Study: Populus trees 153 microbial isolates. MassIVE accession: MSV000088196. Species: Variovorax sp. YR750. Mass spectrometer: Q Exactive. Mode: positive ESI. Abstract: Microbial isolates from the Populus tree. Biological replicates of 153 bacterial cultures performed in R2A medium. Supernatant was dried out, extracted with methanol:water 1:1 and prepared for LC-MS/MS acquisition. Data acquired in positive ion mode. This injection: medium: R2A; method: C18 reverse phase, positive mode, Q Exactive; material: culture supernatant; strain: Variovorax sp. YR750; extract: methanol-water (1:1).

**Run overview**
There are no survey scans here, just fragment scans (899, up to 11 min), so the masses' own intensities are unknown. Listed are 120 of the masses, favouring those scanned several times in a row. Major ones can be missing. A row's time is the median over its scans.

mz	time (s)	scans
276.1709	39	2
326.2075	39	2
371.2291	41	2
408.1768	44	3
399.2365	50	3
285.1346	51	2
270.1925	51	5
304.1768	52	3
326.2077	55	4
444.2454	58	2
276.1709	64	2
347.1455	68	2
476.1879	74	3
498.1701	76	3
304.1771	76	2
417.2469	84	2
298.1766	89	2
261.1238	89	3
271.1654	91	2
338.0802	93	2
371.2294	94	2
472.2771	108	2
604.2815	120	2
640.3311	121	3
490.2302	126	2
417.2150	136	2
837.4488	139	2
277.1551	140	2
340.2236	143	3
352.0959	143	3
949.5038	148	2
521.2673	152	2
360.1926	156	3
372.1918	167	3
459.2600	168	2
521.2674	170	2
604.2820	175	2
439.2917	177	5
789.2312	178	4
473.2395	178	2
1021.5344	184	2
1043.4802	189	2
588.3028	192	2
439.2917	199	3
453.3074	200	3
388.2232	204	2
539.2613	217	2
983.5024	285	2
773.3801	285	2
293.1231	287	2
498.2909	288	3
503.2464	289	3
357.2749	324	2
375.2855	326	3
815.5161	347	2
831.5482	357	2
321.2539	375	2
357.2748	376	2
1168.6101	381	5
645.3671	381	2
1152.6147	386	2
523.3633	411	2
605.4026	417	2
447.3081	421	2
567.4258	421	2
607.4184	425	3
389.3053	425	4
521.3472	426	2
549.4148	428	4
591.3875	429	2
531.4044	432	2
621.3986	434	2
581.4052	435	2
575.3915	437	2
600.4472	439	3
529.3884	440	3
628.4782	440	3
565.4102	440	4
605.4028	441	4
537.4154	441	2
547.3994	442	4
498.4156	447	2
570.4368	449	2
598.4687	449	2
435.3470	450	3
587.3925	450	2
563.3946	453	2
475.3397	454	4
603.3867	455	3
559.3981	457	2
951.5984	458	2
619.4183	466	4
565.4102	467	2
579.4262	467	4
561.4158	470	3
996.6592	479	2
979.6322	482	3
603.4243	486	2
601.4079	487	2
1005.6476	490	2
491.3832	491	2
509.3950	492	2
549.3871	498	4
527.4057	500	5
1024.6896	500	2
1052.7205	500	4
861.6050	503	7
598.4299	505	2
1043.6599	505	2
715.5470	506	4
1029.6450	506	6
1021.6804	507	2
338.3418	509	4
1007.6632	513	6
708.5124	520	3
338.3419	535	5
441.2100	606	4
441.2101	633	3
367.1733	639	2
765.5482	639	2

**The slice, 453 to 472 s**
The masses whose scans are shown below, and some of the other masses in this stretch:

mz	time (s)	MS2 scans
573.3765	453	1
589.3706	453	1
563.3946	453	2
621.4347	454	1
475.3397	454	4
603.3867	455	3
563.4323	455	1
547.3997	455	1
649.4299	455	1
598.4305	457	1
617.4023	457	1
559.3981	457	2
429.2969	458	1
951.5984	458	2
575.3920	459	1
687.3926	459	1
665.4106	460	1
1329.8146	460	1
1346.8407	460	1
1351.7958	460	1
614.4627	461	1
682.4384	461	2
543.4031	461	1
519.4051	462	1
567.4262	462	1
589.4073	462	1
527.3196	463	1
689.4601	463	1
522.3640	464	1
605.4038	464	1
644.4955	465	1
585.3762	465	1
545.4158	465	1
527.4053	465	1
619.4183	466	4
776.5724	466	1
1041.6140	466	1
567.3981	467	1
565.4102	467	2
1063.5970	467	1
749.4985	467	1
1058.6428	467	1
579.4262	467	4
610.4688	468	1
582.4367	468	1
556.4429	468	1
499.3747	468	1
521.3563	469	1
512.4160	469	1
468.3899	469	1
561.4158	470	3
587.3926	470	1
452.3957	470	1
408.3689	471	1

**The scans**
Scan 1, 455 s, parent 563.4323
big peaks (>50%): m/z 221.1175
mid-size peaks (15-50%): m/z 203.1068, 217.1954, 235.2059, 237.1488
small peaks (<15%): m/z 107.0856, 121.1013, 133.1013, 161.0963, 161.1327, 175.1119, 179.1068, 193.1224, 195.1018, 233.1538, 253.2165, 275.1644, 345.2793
Low-mass fragments fit 161.1327 C12H17+, 133.1013 C10H13+, 121.1013 C9H13+, 107.0856 C8H11+. Formula candidates: C34H59O6+ 0.43. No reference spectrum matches.

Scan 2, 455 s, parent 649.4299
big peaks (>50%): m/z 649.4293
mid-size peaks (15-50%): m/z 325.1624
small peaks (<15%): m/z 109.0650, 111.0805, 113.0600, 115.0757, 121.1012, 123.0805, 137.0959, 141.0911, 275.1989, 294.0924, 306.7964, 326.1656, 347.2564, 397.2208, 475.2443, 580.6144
Low-mass fragments fit 141.0911 C8H13O2+, 137.0959 C9H13O+, 123.0805 C8H11O+, 121.1012 C9H13+, 115.0757 C6H11O2+, 113.0600 C6H9O2+, 111.0805 C7H11O+, 109.0650 C7H9O+. No formula scored well. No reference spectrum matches.

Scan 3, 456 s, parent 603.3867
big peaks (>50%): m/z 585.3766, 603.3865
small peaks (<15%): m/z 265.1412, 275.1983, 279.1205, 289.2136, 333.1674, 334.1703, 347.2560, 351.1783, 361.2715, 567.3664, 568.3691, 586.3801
Likely formula C33H56O8 ([M+Na]+, ion C33H56NaO8+). Confidence 0.97.
Peak formulas, by exact mass: 603.3865 precursor | 585.3766 C33H54NaO7+ loss of H2O | 351.1783 C17H28NaO6+ | 347.2560 C20H36NaO3+ | 333.1674 C17H26NaO5+ | 279.1205 C13H20NaO5+ | 275.1983 C16H28NaO2+

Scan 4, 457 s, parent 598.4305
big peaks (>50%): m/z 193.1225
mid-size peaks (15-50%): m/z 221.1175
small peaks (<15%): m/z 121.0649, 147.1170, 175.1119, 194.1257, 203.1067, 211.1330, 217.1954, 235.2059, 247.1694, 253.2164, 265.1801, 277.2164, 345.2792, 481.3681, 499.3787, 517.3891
Appears at about the same time as scan 3, and together they fit one molecule, C33H56O8, as [M+Na]+ there and [M+NH4]+ here. The ion is then C33H60NO8+.
Peak formulas, by exact mass: 517.3891 C32H53O5+ | 499.3787 C32H51O4+ | 265.1801 C16H25O3+ | 253.2164 C16H29O2+ | 247.1694 C16H23O2+ | 235.2059 C16H27O+ | 221.1175 C13H17O3+ | 217.1954 C16H25+ | 211.1330 C12H19O3+ | 193.1225 C12H17O2+ | 175.1119 C12H15O+ | 121.0649 C8H9O+

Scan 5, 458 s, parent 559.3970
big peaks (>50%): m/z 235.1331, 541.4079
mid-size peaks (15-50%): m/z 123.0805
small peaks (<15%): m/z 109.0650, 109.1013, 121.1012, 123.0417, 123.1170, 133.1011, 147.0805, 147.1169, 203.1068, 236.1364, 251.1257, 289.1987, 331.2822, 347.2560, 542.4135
Low-mass fragments fit 147.1169 C11H15+, 123.1170 C9H15+, 123.0805 C8H11O+, 109.1013 C8H13+, 109.0650 C7H9O+. No formula scored well. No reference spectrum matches.

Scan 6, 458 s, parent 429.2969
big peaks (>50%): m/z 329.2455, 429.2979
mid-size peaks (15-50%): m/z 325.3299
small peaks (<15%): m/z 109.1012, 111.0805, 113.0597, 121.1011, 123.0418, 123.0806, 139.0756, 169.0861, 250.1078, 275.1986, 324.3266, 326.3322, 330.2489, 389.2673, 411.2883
Likely formula C25H42O4 ([M+Na]+, ion C25H42NaO4+). Confidence 0.88.
Peak formulas, by exact mass: 429.2979 precursor | 329.2455 C20H34NaO2+ loss of C5H8O2 | 123.0806 C8H11O+ | 123.0418 C5H8NaO2+

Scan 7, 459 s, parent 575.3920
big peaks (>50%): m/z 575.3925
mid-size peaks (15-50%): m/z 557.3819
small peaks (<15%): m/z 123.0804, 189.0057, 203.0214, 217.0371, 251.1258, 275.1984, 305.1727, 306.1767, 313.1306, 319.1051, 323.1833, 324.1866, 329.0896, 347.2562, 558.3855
Likely formula C32H56O7 ([M+Na]+, ion C32H56NaO7+). Confidence 0.98.
Peak formulas, by exact mass: 575.3925 precursor | 557.3819 C32H54NaO6+ loss of H2O | 347.2562 C20H36NaO3+ | 323.1833 C16H28NaO5+ | 305.1727 C16H26NaO4+ | 275.1984 C16H28NaO2+ | 251.1258 C12H20NaO4+

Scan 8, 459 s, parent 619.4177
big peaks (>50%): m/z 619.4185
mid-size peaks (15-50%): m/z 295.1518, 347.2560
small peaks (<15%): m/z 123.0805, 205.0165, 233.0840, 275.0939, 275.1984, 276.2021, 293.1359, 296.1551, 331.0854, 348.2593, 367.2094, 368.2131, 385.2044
Likely formula C34H60O8 ([M+Na]+, ion C34H60NaO8+). Confidence 0.92.
Peak formulas, by exact mass: 619.4185 precursor | 367.2094 C18H32NaO6+ | 347.2560 C20H36NaO3+ | 295.1518 C14H24NaO5+ | 275.1984 C16H28NaO2+

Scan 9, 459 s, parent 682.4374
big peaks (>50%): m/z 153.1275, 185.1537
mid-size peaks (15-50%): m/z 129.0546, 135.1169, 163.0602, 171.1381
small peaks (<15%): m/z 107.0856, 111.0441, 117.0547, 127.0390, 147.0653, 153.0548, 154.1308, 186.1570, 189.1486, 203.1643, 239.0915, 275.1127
Likely formula C33H60O13 ([M+NH4]+, ion C33H64NO13+). Confidence 1.00.
Peak formulas, by exact mass: 239.0915 C12H15O5+ | 203.1643 C11H23O3+ | 185.1537 C11H21O2+ | 171.1381 C10H19O2+ | 163.0602 C6H11O5+ | 153.1275 C10H17O+ | 153.0548 C8H9O3+ | 147.0653 C6H11O4+ | 135.1169 C10H15+ | 129.0546 C6H9O3+ | 117.0547 C5H9O3+ | 111.0441 C6H7O2+

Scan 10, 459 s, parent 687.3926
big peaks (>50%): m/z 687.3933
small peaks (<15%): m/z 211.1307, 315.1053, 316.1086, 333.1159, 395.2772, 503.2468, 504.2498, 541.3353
Appears at about the same time as scan 9, and the two masses fit one molecule, C33H60O13, as [M+NH4]+ there and [M+Na]+ here. The ion is then C33H60NaO13+.
Peak formulas, by exact mass: 687.3933 precursor | 541.3353 C27H50NaO9+ loss of C6H10O4 | 503.2468 C22H40NaO11+ loss of C11H20O2 | 395.2772 C21H40NaO5+ | 333.1159 C12H22NaO9+ | 315.1053 C12H20NaO8+ | 211.1307 C10H20NaO3+
Structure candidates for C33H60O13 [M+Na]+, most likely first: CCCCCCCCC(CC(=O)O)OC(=O)CC(CCCCCCC)OC1OC(C)C(O)C(O)C1OC1OC(C)C(O)C(O)C1O (in silico) (0.14) | CCCCCCCC(CC(=O)OC)OC(=O)CC(CCCCCCC)OC1OC(C)C(O)C(O)C1OC1OC(C)C(O)C(O)C1O (in silico) (0.05) | other (0.81)

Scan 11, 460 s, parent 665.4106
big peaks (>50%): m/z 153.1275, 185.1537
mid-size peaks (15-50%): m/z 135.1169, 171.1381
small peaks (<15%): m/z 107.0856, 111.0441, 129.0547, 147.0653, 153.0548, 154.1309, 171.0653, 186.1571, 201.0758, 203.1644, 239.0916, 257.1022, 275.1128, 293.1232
Appears at about the same time as scan 9, and together they fit one molecule, C33H60O13, as [M+NH4]+ there and [M+H]+ here. That would make the ion C33H61O13+.
Peak formulas, by exact mass: 293.1232 C12H21O8+ | 275.1128 C12H19O7+ | 239.0916 C12H15O5+ | 203.1644 C11H23O3+ | 185.1537 C11H21O2+ | 171.1381 C10H19O2+ | 153.1275 C10H17O+ | 153.0548 C8H9O3+ | 135.1169 C10H15+ | 129.0547 C6H9O3+ | 111.0441 C6H7O2+ | 107.0856 C8H11+

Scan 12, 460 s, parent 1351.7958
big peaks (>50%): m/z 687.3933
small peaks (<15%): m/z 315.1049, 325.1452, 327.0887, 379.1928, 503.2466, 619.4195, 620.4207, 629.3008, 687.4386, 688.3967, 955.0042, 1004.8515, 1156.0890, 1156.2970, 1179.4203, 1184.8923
Appears at about the same time as scan 9, and the two masses fit one molecule, C33H60O13, as [M+NH4]+ there and [2M+Na]+ here. That would make the ion C66H120NaO26+.

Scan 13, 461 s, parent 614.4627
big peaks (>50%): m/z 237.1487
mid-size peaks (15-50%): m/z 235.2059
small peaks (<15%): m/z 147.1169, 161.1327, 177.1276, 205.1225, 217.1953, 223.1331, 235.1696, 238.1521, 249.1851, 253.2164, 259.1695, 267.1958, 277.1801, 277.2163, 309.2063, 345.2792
Elutes with scan 8, and together they fit one molecule, C34H60O8, as [M+Na]+ there and [M+NH4]+ here. So this ion is probably C34H64NO8+.
Peak formulas, by exact mass: 309.2063 C18H29O4+ | 277.2163 C18H29O2+ | 277.1801 C17H25O3+ | 267.1958 C16H27O3+ | 253.2164 C16H29O2+ | 237.1487 C14H21O3+ | 235.2059 C16H27O+ | 223.1331 C13H19O3+ | 217.1953 C16H25+ | 205.1225 C13H17O2+

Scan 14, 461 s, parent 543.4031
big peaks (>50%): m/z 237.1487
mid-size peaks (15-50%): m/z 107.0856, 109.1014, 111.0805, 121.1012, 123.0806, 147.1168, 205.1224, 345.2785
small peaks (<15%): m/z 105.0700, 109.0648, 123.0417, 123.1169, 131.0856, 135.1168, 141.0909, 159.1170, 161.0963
Best ion formula, uncertain: C34H55O5+. Another ion of the same compound would help confirm this. Confidence 0.65.
Peak formulas, by exact mass: 345.2785 C23H37O2+ loss of C11H18O3 | 237.1487 C14H21O3+ | 205.1224 C13H17O2+ | 161.0963 C11H13O+ | 159.1170 C12H15+ | 147.1168 C11H15+ | 141.0909 C8H13O2+ | 135.1168 C10H15+ | 131.0856 C10H11+ | 123.1169 C9H15+ | 123.0806 C8H11O+ | 121.1012 C9H13+ | 111.0805 C7H11O+ | 109.1014 C8H13+ | 109.0648 C7H9O+ | 107.0856 C8H11+ | 105.0700 C8H9+

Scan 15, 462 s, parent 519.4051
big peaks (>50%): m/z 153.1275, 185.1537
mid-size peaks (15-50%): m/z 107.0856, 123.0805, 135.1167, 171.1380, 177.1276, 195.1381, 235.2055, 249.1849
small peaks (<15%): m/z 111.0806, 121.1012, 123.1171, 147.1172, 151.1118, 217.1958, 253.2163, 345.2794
Best ion formula, uncertain: C32H55O5+. Confidence 0.78.
Peak formulas, by exact mass: 345.2794 C23H37O2+ loss of C9H18O3 | 253.2163 C16H29O2+ | 249.1849 C16H25O2+ | 235.2055 C16H27O+ | 217.1958 C16H25+ | 195.1381 C12H19O2+ | 185.1537 C11H21O2+ | 177.1276 C12H17O+ | 171.1380 C10H19O2+ | 153.1275 C10H17O+ | 151.1118 C10H15O+ | 147.1172 C11H15+ | 135.1167 C10H15+ | 123.1171 C9H15+ | 123.0805 C8H11O+ | 121.1012 C9H13+ | 111.0806 C7H11O+ | 107.0856 C8H11+

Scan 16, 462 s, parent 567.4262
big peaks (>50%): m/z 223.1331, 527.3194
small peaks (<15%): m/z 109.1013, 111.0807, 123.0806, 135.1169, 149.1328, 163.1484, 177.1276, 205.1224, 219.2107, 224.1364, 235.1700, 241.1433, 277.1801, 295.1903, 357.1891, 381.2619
Best ion formula, uncertain: C33H59O7+. Confidence 0.53.
Peak formulas, by exact mass: 295.1903 C17H27O4+ | 277.1801 C17H25O3+ | 241.1433 C13H21O4+ | 235.1700 C15H23O2+ | 223.1331 C13H19O3+ | 219.2107 C16H27+ | 205.1224 C13H17O2+ | 177.1276 C12H17O+ | 163.1484 C12H19+ | 149.1328 C11H17+ | 135.1169 C10H15+ | 123.0806 C8H11O+ | 111.0807 C7H11O+ | 109.1013 C8H13+

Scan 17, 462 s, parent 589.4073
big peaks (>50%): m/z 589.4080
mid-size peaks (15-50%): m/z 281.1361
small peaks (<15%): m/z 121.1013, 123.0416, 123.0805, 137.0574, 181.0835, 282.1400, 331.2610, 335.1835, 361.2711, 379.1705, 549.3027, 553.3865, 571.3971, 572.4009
Losses from the precursor: H2O to 571.3971, 2 H2O to 553.3865. Formula candidates: C33H58NaO7+ 0.81. If right, neutral C33H58O7, [M+Na]+. Under C33H58NaO7+: fragments: 571.3971 C33H56NaO6+, 335.1835 C17H28NaO5+, 331.2610 C20H36NaO2+, 281.1361 C13H22NaO5+, 181.0835 C8H14NaO3+, 123.0805 C8H11O+, 123.0416 C5H8NaO2+, 121.1013 C9H13+. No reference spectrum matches.

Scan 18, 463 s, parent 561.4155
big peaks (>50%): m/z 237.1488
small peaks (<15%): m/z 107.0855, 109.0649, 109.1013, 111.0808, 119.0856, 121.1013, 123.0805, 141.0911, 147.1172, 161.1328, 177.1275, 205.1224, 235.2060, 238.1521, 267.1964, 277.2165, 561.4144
Composition C34H57O6+; not identified further. Confidence 0.96.
Peak formulas, by exact mass: 561.4144 precursor | 277.2165 C18H29O2+ | 267.1964 C16H27O3+ | 237.1488 C14H21O3+ | 235.2060 C16H27O+ | 205.1224 C13H17O2+ | 177.1275 C12H17O+ | 161.1328 C12H17+ | 147.1172 C11H15+ | 141.0911 C8H13O2+ | 123.0805 C8H11O+ | 121.1013 C9H13+ | 119.0856 C9H11+ | 111.0808 C7H11O+ | 109.1013 C8H13+ | 109.0649 C7H9O+ | 107.0855 C8H11+

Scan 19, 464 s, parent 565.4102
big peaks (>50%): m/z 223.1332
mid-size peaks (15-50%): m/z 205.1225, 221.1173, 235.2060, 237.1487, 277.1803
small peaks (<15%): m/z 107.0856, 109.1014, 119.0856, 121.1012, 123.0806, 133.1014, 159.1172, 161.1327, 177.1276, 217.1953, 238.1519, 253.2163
Composition C33H57O7+; not identified further. Confidence 0.93.
Peak formulas, by exact mass: 277.1803 C17H25O3+ | 253.2163 C16H29O2+ | 237.1487 C14H21O3+ | 235.2060 C16H27O+ | 223.1332 C13H19O3+ | 221.1173 C13H17O3+ | 217.1953 C16H25+ | 205.1225 C13H17O2+ | 177.1276 C12H17O+ | 161.1327 C12H17+ | 159.1172 C12H15+ | 133.1014 C10H13+ | 123.0806 C8H11O+ | 121.1012 C9H13+ | 119.0856 C9H11+ | 109.1014 C8H13+ | 107.0856 C8H11+

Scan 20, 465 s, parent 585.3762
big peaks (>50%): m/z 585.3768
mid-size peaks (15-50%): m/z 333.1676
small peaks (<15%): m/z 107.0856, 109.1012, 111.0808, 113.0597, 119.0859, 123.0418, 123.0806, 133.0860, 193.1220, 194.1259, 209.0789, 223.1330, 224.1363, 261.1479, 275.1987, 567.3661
Low-mass fragments fit 133.0860 C6H13O3+, 123.0806 C8H11O+, 113.0597 C6H9O2+, 111.0808 C7H11O+, 109.1012 C8H13+. Formula candidates: C33H54NaO7+ 0.44. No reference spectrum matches.

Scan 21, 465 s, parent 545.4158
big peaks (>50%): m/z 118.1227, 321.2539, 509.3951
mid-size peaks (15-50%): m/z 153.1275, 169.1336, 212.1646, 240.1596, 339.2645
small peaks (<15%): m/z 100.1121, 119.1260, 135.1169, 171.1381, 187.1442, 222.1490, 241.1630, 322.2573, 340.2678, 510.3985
Likely formula C29H56N2O7 ([M+H]+, ion C29H57N2O7+). Confidence 0.97.
Peak formulas, by exact mass: 509.3951 C29H53N2O5+ loss of 2 H2O | 339.2645 C19H35N2O3+ | 240.1596 C13H22NO3+ | 212.1646 C12H22NO2+ | 187.1442 C9H19N2O2+ | 169.1336 C9H17N2O+ | 153.1275 C10H17O+ | 135.1169 C10H15+ | 118.1227 C6H16NO+ | 100.1121 C6H14N+

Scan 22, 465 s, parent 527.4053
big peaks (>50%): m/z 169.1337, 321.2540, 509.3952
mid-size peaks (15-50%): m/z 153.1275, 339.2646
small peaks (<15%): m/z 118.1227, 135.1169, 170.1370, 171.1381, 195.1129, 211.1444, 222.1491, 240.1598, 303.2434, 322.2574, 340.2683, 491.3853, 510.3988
Appears at about the same time as scan 21, and the two masses fit one molecule, C29H56N2O7, as [M+H]+ there and [M+H-H2O]+ here. The ion is then C29H55N2O6+.
Peak formulas, by exact mass: 509.3952 C29H53N2O5+ loss of H2O | 339.2646 C19H35N2O3+ loss of C10H20O3 | 321.2540 C19H33N2O2+ | 222.1491 C13H20NO2+ | 195.1129 C10H15N2O2+ | 169.1337 C9H17N2O+ | 153.1275 C10H17O+ | 135.1169 C10H15+ | 118.1227 C6H16NO+

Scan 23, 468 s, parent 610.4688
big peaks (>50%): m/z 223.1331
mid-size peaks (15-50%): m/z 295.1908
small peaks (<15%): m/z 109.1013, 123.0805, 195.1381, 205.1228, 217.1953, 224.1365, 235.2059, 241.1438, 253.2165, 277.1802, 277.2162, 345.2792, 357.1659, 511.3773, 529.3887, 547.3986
Formula candidates: C35H64NO7+ 0.80. Under C35H64NO7+: peaks explained: 529.3887 C33H53O5+, 511.3773 C33H51O4+, 345.2792 C23H37O2+, 295.1908 C17H27O4+, 277.1802 C17H25O3+, 253.2165 C16H29O2+, 235.2059 C16H27O+, 223.1331 C13H19O3+, 217.1953 C16H25+, 205.1228 C13H17O2+. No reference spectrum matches.

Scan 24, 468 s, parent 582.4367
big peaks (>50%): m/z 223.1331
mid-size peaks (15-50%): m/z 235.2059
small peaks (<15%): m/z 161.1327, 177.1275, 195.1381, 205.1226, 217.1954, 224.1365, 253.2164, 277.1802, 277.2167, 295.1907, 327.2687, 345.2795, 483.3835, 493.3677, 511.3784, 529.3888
Best ion formula, uncertain: C33H60NO7+. Confidence 0.53.
Peak formulas, by exact mass: 511.3784 C33H51O4+ | 345.2795 C23H37O2+ | 295.1907 C17H27O4+ | 277.1802 C17H25O3+ | 253.2164 C16H29O2+ | 235.2059 C16H27O+ | 223.1331 C13H19O3+ | 217.1954 C16H25+ | 205.1226 C13H17O2+ | 177.1275 C12H17O+

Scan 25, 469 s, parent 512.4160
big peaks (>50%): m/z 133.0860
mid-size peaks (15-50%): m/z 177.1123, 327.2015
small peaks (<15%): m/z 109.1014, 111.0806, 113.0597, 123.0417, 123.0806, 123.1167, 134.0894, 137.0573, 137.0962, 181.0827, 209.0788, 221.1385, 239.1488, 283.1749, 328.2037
Likely formula C26H54O8 ([M+NH4]+, ion C26H58NO8+). Confidence 0.94. Class: Organooxygen compounds.
Peak formulas, by exact mass: 327.2015 C14H31O8+ loss of C12H27N | 283.1749 C12H27O7+ | 239.1488 C10H23O6+ | 177.1123 C8H17O4+ | 133.0860 C6H13O3+ | 123.0806 C8H11O+ | 113.0597 C6H9O2+ | 109.1014 C8H13+
Structure candidates for C26H54O8 [M+NH4]+, most likely first: Dodecylheptaglycol, CCCCCCCCCCCCOCCOCCOCCOCCOCCOCCOCCO (0.38) | CCCCCCCCCCC(C)OCCOCCOCCOCCOCCOCCOCCO (in silico) (0.04) | CCCCCCCC(CCCC)OCCOCCOCCOCCOCCOCCOCCO (0.04) | other (0.54)

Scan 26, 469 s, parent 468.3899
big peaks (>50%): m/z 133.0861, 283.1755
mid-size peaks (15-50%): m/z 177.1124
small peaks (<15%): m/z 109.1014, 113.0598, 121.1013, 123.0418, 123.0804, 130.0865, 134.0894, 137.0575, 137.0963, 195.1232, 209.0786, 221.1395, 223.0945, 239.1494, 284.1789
Likely formula C24H50O7 ([M+NH4]+, ion C24H54NO7+). Confidence 0.96. Class: Organooxygen compounds.
Peak formulas, by exact mass: 283.1755 C12H27O7+ loss of C12H27N | 239.1494 C10H23O6+ | 195.1232 C8H19O5+ | 123.0804 C8H11O+

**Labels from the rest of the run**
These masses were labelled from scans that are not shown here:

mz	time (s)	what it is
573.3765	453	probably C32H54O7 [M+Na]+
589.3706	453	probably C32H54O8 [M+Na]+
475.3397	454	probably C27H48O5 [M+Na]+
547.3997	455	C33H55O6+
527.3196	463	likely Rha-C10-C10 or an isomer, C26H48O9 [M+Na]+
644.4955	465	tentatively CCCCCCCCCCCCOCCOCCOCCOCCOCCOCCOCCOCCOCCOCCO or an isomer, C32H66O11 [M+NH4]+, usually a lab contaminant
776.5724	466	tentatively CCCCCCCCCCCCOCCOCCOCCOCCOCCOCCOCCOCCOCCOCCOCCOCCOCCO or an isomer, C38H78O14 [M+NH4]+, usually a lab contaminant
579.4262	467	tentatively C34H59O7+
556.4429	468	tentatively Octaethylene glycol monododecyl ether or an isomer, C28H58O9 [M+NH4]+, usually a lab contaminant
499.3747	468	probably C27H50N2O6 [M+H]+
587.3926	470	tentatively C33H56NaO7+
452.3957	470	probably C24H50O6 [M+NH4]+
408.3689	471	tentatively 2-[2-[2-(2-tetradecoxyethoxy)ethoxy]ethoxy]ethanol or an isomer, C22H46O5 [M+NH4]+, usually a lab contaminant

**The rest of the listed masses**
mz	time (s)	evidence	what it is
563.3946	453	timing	probably [M+H-H2O]+ of the molecule that gives 598.4305 (C33H56O8)
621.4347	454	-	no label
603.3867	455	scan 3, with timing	probably [M+Na]+ of the molecule that gives 598.4305 (C33H56O8)
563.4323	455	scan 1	no label
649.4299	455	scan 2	no label
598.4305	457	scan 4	probably C33H56O8 [M+NH4]+
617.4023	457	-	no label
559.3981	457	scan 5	no label
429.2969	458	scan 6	probably C25H42O4 [M+Na]+
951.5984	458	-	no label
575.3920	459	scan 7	probably C32H56O7 [M+Na]+
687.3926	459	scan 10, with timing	probably [M+Na]+ of the molecule that gives 682.4384 (C33H60O13)
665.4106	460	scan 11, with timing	probably [M+H]+ of the molecule that gives 682.4384 (C33H60O13)
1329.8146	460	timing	probably [2M+H]+ of the molecule that gives 682.4384 (C33H60O13)
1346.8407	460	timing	probably [2M+NH4]+ of the molecule that gives 682.4384 (C33H60O13)
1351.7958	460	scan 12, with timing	probably [2M+Na]+ of the molecule that gives 682.4384 (C33H60O13)
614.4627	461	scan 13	probably C34H60O8 [M+NH4]+
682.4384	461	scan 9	probably C33H60O13 [M+NH4]+
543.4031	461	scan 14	tentatively C34H55O5+
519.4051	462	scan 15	tentatively C32H55O5+
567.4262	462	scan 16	tentatively C33H59O7+
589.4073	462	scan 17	no label
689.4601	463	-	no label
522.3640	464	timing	probably [M+NH4]+ of the molecule that gives 527.3196 (likely Rha-C10-C10 or an isomer)
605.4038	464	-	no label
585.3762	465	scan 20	no label
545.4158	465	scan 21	probably C29H56N2O7 [M+H]+
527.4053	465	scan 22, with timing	probably [M+H-H2O]+ of the molecule that gives 545.4158 (C29H56N2O7)
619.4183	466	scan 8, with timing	probably [M+Na]+ of the molecule that gives 614.4627 (C34H60O8)
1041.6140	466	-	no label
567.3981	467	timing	probably [M+Na]+ of the molecule that gives 545.4158 (C29H56N2O7)
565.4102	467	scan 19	C33H57O7+
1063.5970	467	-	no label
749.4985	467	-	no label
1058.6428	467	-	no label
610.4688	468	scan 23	no label
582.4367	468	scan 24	tentatively C33H60NO7+
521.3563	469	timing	probably [M+Na]+ of the molecule that gives 499.3747 (C27H50N2O6)
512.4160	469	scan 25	probably C26H54O8 [M+NH4]+
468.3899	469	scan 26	probably C24H50O7 [M+NH4]+
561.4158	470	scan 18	C34H57O6+

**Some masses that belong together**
- At 457 s, 3 masses probably come from one molecule, C33H56O8: 598.4305 [M+NH4]+, 603.3867 [M+Na]+ and 563.3946 [M+H-H2O]+.
- At 461 s, 2 masses probably come from one molecule, C34H60O8: 614.4627 [M+NH4]+ and 619.4183 [M+Na]+.
- At 461 s, 6 masses probably come from one molecule, C33H60O13: 682.4384 [M+NH4]+, 665.4106 [M+H]+, 687.3926 [M+Na]+, 1329.8146 [2M+H]+, 1351.7958 [2M+Na]+ and 1346.8407 [2M+NH4]+.
- At 463 s, 2 masses probably come from one molecule, likely Rha-C10-C10 or an isomer (C26H48O9): 527.3196 [M+Na]+ and 522.3640 [M+NH4]+.
- At 465 s, 3 masses probably come from one molecule, C29H56N2O7: 545.4158 [M+H]+, 567.3981 [M+Na]+ and 527.4053 [M+H-H2O]+.
- At 468 s, 2 masses probably come from one molecule, C27H50N2O6: 499.3747 [M+H]+ and 521.3563 [M+Na]+.